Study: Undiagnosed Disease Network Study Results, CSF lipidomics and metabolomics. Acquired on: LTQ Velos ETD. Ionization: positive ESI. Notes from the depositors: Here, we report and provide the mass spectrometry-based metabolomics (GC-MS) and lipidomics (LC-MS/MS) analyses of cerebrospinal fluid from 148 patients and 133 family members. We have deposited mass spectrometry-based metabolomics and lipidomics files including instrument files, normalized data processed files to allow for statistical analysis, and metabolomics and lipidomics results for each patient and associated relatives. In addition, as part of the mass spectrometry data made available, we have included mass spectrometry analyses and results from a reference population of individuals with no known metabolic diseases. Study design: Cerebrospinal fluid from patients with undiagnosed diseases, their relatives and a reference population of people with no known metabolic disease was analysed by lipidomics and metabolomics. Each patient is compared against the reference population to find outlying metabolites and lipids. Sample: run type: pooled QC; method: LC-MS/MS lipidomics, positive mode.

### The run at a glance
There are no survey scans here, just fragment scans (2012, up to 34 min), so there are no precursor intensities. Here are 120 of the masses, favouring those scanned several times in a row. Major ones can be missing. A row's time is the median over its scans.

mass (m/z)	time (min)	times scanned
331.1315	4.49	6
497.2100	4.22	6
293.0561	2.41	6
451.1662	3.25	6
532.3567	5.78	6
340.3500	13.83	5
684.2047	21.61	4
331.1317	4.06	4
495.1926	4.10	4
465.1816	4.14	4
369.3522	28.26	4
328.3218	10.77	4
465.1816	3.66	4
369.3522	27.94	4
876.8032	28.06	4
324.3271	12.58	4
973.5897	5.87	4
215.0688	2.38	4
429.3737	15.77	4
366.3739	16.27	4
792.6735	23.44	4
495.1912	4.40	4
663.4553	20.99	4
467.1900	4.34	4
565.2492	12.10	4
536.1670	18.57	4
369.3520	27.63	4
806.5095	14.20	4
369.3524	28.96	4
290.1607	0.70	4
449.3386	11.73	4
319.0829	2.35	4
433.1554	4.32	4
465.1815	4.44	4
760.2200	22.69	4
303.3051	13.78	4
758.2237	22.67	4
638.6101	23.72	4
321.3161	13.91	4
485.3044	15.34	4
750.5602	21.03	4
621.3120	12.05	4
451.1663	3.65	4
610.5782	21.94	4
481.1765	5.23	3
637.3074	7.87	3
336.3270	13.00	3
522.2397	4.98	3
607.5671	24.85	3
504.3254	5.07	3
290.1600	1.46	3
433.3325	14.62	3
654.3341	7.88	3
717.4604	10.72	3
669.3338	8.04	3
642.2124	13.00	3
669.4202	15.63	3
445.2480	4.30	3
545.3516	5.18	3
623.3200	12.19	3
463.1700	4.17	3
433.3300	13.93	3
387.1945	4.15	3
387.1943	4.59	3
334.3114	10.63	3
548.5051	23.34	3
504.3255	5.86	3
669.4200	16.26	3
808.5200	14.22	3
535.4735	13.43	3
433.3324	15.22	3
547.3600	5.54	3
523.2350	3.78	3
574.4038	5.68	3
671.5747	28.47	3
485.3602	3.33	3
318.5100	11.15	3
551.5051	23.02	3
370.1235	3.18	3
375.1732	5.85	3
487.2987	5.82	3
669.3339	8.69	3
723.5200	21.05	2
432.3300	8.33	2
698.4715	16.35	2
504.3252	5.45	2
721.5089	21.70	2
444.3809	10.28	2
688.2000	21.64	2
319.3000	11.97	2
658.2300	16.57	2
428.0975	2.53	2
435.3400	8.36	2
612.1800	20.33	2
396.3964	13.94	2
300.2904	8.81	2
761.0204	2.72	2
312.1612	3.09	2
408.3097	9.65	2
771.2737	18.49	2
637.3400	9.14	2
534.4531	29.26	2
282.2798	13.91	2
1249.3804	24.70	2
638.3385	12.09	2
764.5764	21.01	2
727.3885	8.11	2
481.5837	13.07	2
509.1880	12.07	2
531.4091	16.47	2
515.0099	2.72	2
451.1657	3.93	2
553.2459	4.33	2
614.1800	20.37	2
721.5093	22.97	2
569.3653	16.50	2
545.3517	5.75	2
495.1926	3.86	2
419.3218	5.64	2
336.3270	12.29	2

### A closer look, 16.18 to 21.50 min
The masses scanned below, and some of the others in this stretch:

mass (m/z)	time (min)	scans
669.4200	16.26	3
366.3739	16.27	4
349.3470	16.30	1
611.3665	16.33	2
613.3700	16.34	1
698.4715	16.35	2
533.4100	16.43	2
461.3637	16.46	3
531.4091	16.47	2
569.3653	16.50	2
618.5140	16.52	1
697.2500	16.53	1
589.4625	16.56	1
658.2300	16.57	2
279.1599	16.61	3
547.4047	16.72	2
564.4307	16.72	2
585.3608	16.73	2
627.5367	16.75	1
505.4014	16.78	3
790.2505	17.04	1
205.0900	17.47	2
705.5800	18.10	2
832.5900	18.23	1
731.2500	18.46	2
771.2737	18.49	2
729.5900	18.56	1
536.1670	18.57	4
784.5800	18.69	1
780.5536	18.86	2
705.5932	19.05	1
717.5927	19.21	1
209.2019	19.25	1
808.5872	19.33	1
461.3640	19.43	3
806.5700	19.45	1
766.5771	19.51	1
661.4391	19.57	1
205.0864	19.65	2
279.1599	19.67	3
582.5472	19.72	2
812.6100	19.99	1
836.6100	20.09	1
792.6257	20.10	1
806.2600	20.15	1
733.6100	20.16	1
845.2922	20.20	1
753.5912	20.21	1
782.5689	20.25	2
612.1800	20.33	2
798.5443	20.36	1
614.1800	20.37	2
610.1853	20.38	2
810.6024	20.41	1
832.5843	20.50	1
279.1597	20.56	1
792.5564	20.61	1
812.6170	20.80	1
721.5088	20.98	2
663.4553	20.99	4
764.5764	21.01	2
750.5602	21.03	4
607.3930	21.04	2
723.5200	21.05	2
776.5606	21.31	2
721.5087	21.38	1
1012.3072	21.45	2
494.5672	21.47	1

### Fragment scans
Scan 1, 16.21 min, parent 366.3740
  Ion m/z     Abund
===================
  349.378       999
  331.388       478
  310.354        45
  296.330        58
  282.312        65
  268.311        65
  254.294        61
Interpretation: Composition C24H48NO+; not identified further. This scan alone may not settle the call. Some main peaks are unassigned, so the spectrum may be mixed.

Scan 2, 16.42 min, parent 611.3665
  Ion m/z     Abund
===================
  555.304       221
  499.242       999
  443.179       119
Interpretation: Ion formula probably C40H52O3P+. Confidence 0.66. Likely class: Benzene and substituted derivatives.
Peak assignments: 555.304: C36H44O3P+ | 499.242: C32H36O3P+ | 443.179: C28H28O3P+
Ranked candidates for C40H51O3P [M+H]+: 0.10 CC(C)(C)c1ccc(OP(Oc2ccc(-c3ccccc3)cc2)Oc2ccc(C(C)(C)C)cc2C(C)(C)C)c(C(C)(C)C)c1 (in silico) | 0.90 none of these

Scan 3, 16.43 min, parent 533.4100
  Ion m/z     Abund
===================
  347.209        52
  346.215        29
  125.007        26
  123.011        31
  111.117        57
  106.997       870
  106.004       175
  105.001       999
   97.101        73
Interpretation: Low-mass fragments fit 111.117 C8H15+, 97.101 C7H13+.

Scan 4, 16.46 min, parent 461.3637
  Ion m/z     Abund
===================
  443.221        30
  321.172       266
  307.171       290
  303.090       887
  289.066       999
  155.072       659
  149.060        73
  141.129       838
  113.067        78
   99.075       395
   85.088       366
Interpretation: Composition C29H49O4+; not identified further. This scan alone may not settle the call. Some main peaks are unassigned, so the spectrum may be mixed.

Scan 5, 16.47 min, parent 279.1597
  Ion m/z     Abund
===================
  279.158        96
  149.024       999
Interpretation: Ion C16H23O4+, likely [M+H]+ of C16H22O4; structure open. Confidence 0.82. Likely class: Benzene and substituted derivatives.
Peak assignments: 279.158: precursor | 149.024: C8H5O3+
Ranked candidates for C16H22O4 [M+H]+: 0.28 Octyl hydrogen phthalate, CCCCCCCCOC(=O)c1ccccc1C(=O)O | 0.07 Dibutyl phthalate, CCCCOC(=O)c1ccccc1C(=O)OCCCC | 0.06 Diisobutyl phthalate, CC(C)COC(=O)c1ccccc1C(=O)OCC(C)C | 0.59 none of these

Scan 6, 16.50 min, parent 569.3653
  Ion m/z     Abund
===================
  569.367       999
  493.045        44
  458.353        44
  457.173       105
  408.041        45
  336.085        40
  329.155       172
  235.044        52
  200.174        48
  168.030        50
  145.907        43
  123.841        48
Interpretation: Ion formula probably C30H58KO5S+. Another ion of the same compound would help confirm this.

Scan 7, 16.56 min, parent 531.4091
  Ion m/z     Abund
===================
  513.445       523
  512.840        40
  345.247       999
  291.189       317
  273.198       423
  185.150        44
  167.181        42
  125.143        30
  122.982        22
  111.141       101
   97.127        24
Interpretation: Ion formula probably C30H59O5S+. This scan alone may not settle the call. Some main peaks are unassigned, so the spectrum may be mixed.

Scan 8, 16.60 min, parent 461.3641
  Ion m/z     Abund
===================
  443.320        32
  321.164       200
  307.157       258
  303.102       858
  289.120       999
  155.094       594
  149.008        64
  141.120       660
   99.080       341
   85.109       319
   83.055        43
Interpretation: Composition C29H49O4+; not identified further. This scan alone may not settle the call. Some main peaks are unassigned, so the spectrum may be mixed.

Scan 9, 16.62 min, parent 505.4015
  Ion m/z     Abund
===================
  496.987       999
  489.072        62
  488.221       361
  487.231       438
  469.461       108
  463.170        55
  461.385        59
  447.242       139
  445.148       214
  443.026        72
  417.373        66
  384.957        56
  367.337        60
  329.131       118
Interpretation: Ion formula probably C30H53N2O4+. This scan alone may not settle the call. Some main peaks are unassigned, so the spectrum may be mixed.

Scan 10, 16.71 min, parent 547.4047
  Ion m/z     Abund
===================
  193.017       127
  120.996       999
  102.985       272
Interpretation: Ion formula probably C30H59O6S+. Confidence 0.88.
Peak assignments: 193.017: C6H9O5S+ | 120.996: C3H5O3S+ | 102.985: C3H3O2S+

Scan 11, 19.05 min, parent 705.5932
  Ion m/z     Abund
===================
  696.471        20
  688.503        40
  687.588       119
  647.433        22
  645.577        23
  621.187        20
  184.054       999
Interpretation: Ion formula probably C39H82N2O6P+. Another ion of the same compound would help confirm this. Confidence 0.51.

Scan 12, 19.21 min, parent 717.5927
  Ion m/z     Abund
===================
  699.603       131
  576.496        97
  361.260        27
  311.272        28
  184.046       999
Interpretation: Composition C40H82N2O6P+; not identified further. This scan alone may not settle the call. Some main peaks are unassigned, so the spectrum may be mixed.

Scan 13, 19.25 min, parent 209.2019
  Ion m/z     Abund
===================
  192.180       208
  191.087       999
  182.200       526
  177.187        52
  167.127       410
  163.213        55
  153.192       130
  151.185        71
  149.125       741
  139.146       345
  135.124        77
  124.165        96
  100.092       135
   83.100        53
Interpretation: Composition C13H25N2+; not identified further. This scan alone may not settle the call.

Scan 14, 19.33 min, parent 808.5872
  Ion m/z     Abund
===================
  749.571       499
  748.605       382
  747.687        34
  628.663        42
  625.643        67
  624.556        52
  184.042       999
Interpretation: Ion formula probably C46H83NO8P+. This scan alone may not settle the call.

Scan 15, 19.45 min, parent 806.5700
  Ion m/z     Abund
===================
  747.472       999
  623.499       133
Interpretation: Ion formula probably C44H82NNaO8P+. This scan alone may not settle the call. Some main peaks are unassigned, so the spectrum may be mixed.

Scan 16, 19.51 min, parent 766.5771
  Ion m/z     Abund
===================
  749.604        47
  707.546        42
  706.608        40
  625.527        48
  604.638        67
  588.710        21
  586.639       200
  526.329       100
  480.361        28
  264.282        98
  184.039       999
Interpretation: Ion formula probably C44H81NO7P+. This scan alone may not settle the call. Confidence 0.76.
Peak assignments: 184.039: C11H6NO2+

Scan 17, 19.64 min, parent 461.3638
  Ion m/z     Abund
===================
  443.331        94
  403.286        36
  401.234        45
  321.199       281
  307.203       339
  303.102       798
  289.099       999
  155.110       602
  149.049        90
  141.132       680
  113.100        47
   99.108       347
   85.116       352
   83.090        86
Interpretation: Composition C29H49O4+; not identified further. This scan alone may not settle the call. Some main peaks are unassigned, so the spectrum may be mixed.

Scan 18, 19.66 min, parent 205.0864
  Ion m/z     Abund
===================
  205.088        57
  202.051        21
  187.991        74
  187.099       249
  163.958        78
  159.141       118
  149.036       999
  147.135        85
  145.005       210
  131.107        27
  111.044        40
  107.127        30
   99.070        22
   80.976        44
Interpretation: Ion formula probably C12H13O3+. This scan alone may not settle the call. Some main peaks are unassigned, so the spectrum may be mixed.

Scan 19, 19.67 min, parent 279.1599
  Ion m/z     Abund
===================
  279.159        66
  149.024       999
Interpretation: [M+H]+ of C16H22O4; a weak lead is Dibutyl phthalate, CCCCOC(=O)c1ccccc1C(=O)OCCCC or something close to it. Confidence 0.52. Likely class: Benzene and substituted derivatives.
Peak assignments: 279.159: precursor | 149.024: C8H5O3+

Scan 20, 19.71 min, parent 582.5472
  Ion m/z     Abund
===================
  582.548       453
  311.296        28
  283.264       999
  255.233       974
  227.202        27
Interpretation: Ion formula probably C36H72NO4+. Confidence 0.82. Likely class: Fatty Acyls.
Peak assignments: 582.548: precursor | 283.264: C18H35O2+ | 255.233: C16H31O2+

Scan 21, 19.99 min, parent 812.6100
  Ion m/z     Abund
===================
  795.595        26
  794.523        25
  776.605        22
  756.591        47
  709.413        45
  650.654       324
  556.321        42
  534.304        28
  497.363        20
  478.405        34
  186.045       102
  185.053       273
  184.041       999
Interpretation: Ion formula probably C46H85NO8P+. The selected precursor is its M+2 isotope peak. Confidence 0.63.

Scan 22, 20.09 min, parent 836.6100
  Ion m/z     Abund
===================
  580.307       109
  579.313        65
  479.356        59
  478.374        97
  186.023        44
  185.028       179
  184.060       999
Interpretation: Ion formula probably C48H85NO8P+. The selected precursor is its M+2 isotope peak.

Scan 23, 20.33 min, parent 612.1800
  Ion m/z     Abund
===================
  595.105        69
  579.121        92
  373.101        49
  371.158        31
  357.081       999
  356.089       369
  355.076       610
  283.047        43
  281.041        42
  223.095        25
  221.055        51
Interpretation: Not annotated.

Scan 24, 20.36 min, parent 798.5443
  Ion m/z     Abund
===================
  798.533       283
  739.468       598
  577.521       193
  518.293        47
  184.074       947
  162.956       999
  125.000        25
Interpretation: Ion C42H82KNO8P+, likely [M+K]+ of C42H82NO8P; structure open. Confidence 0.88. Likely class: Glycerophospholipids.
Peak assignments: 739.468: C39H73KO8P+ | 577.521: C37H69O4+ | 162.956: C2H5KO4P+

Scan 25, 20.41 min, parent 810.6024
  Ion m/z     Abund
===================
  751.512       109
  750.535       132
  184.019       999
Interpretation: Ion formula probably C46H85NO8P+. Some main peaks are unassigned, so the spectrum may be mixed.

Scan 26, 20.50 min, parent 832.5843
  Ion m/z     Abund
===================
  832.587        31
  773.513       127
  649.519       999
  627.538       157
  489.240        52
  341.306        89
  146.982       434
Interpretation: Tentatively the lipid PC 38:4 (C46H84NO8P, [M+Na]+). Confidence 0.50.
Peak assignments: 832.587: precursor | 773.513: C43H75NaO8P+ | 627.538: C41H71O4+ | 489.240: C25H39NaO6P+ | 341.306: C21H41O3+ | 146.982: C2H5NaO4P+

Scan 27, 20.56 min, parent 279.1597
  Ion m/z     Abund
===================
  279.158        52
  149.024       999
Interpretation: Ion C16H23O4+, likely [M+H]+ of C16H22O4; structure open. Confidence 0.78. Likely class: Benzene and substituted derivatives.
Peak assignments: 279.158: precursor | 149.024: C8H5O3+
Ranked candidates for C16H22O4 [M+H]+: 0.30 Dibutyl phthalate, CCCCOC(=O)c1ccccc1C(=O)OCCCC | 0.07 Diisobutyl phthalate, CC(C)COC(=O)c1ccccc1C(=O)OCC(C)C | 0.07 Octyl hydrogen phthalate, CCCCCCCCOC(=O)c1ccccc1C(=O)O | 0.56 none of these

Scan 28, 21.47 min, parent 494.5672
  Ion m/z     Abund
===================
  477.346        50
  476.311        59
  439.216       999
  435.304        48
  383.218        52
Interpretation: Ion formula probably C34H72N+.

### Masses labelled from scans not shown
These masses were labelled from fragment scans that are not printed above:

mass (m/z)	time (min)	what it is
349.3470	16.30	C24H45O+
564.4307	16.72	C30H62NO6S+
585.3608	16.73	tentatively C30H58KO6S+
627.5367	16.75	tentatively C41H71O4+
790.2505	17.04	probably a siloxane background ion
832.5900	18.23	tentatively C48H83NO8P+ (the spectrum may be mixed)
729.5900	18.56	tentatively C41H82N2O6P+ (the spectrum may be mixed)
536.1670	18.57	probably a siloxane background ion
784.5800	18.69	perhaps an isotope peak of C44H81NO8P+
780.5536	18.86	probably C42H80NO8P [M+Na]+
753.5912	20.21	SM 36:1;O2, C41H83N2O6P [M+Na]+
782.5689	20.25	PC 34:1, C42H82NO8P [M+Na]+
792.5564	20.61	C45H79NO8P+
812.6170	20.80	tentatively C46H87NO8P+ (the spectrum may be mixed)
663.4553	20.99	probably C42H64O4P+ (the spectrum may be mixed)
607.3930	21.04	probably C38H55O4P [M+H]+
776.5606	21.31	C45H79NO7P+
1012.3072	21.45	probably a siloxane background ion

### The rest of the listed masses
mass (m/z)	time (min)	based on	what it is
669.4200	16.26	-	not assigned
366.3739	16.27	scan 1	probably C24H48NO+ (the spectrum may be mixed)
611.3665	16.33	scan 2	tentatively C40H52O3P+
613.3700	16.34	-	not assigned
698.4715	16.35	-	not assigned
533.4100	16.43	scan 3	not assigned
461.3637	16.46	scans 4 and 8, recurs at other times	probably C29H49O4+ (the spectrum may be mixed) (perhaps background, or a peak's tail)
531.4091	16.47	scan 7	tentatively C30H59O5S+ (the spectrum may be mixed)
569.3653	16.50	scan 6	tentatively C30H58KO5S+
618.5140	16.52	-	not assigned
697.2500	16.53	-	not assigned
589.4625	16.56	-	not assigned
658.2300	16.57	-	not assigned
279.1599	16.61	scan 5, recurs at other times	probably C16H22O4 [M+H]+ (perhaps background, or a peak's tail)
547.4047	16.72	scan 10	tentatively C30H59O6S+
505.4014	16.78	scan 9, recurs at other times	tentatively C30H53N2O4+ (the spectrum may be mixed) (perhaps background, or a peak's tail)
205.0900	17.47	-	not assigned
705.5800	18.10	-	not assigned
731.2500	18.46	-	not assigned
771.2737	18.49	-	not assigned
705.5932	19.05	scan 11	tentatively C39H82N2O6P+
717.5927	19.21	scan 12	probably C40H82N2O6P+ (the spectrum may be mixed)
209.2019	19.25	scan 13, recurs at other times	probably C13H25N2+ (perhaps background, or a peak's tail)
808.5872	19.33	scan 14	tentatively C46H83NO8P+
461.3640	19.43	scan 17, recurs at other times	probably C29H49O4+ (the spectrum may be mixed) (perhaps background, or a peak's tail)
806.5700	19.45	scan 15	tentatively C44H82NNaO8P+ (the spectrum may be mixed)
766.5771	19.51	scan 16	tentatively C44H81NO7P+
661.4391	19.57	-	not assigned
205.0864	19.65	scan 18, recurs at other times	tentatively C12H13O3+ (the spectrum may be mixed) (perhaps background, or a peak's tail)
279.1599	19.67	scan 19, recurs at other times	tentatively Dibutyl phthalate or an isomer, C16H22O4 [M+H]+, usually a lab contaminant (perhaps background, or a peak's tail)
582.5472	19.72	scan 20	tentatively C36H72NO4+
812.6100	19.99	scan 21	perhaps an isotope peak of C46H85NO8P+
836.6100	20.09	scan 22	perhaps an isotope peak of C48H85NO8P+
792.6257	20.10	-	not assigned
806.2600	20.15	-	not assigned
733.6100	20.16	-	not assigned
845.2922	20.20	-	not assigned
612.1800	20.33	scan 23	not assigned
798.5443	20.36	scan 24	probably C42H82NO8P [M+K]+
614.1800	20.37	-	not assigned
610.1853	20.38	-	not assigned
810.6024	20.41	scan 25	tentatively C46H85NO8P+ (the spectrum may be mixed)
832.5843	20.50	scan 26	tentatively PC 38:4, C46H84NO8P [M+Na]+
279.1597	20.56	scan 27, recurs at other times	probably C16H22O4 [M+H]+ (perhaps background, or a peak's tail)
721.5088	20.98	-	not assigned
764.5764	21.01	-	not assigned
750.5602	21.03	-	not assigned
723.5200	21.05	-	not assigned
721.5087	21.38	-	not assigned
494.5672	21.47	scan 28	tentatively C34H72N+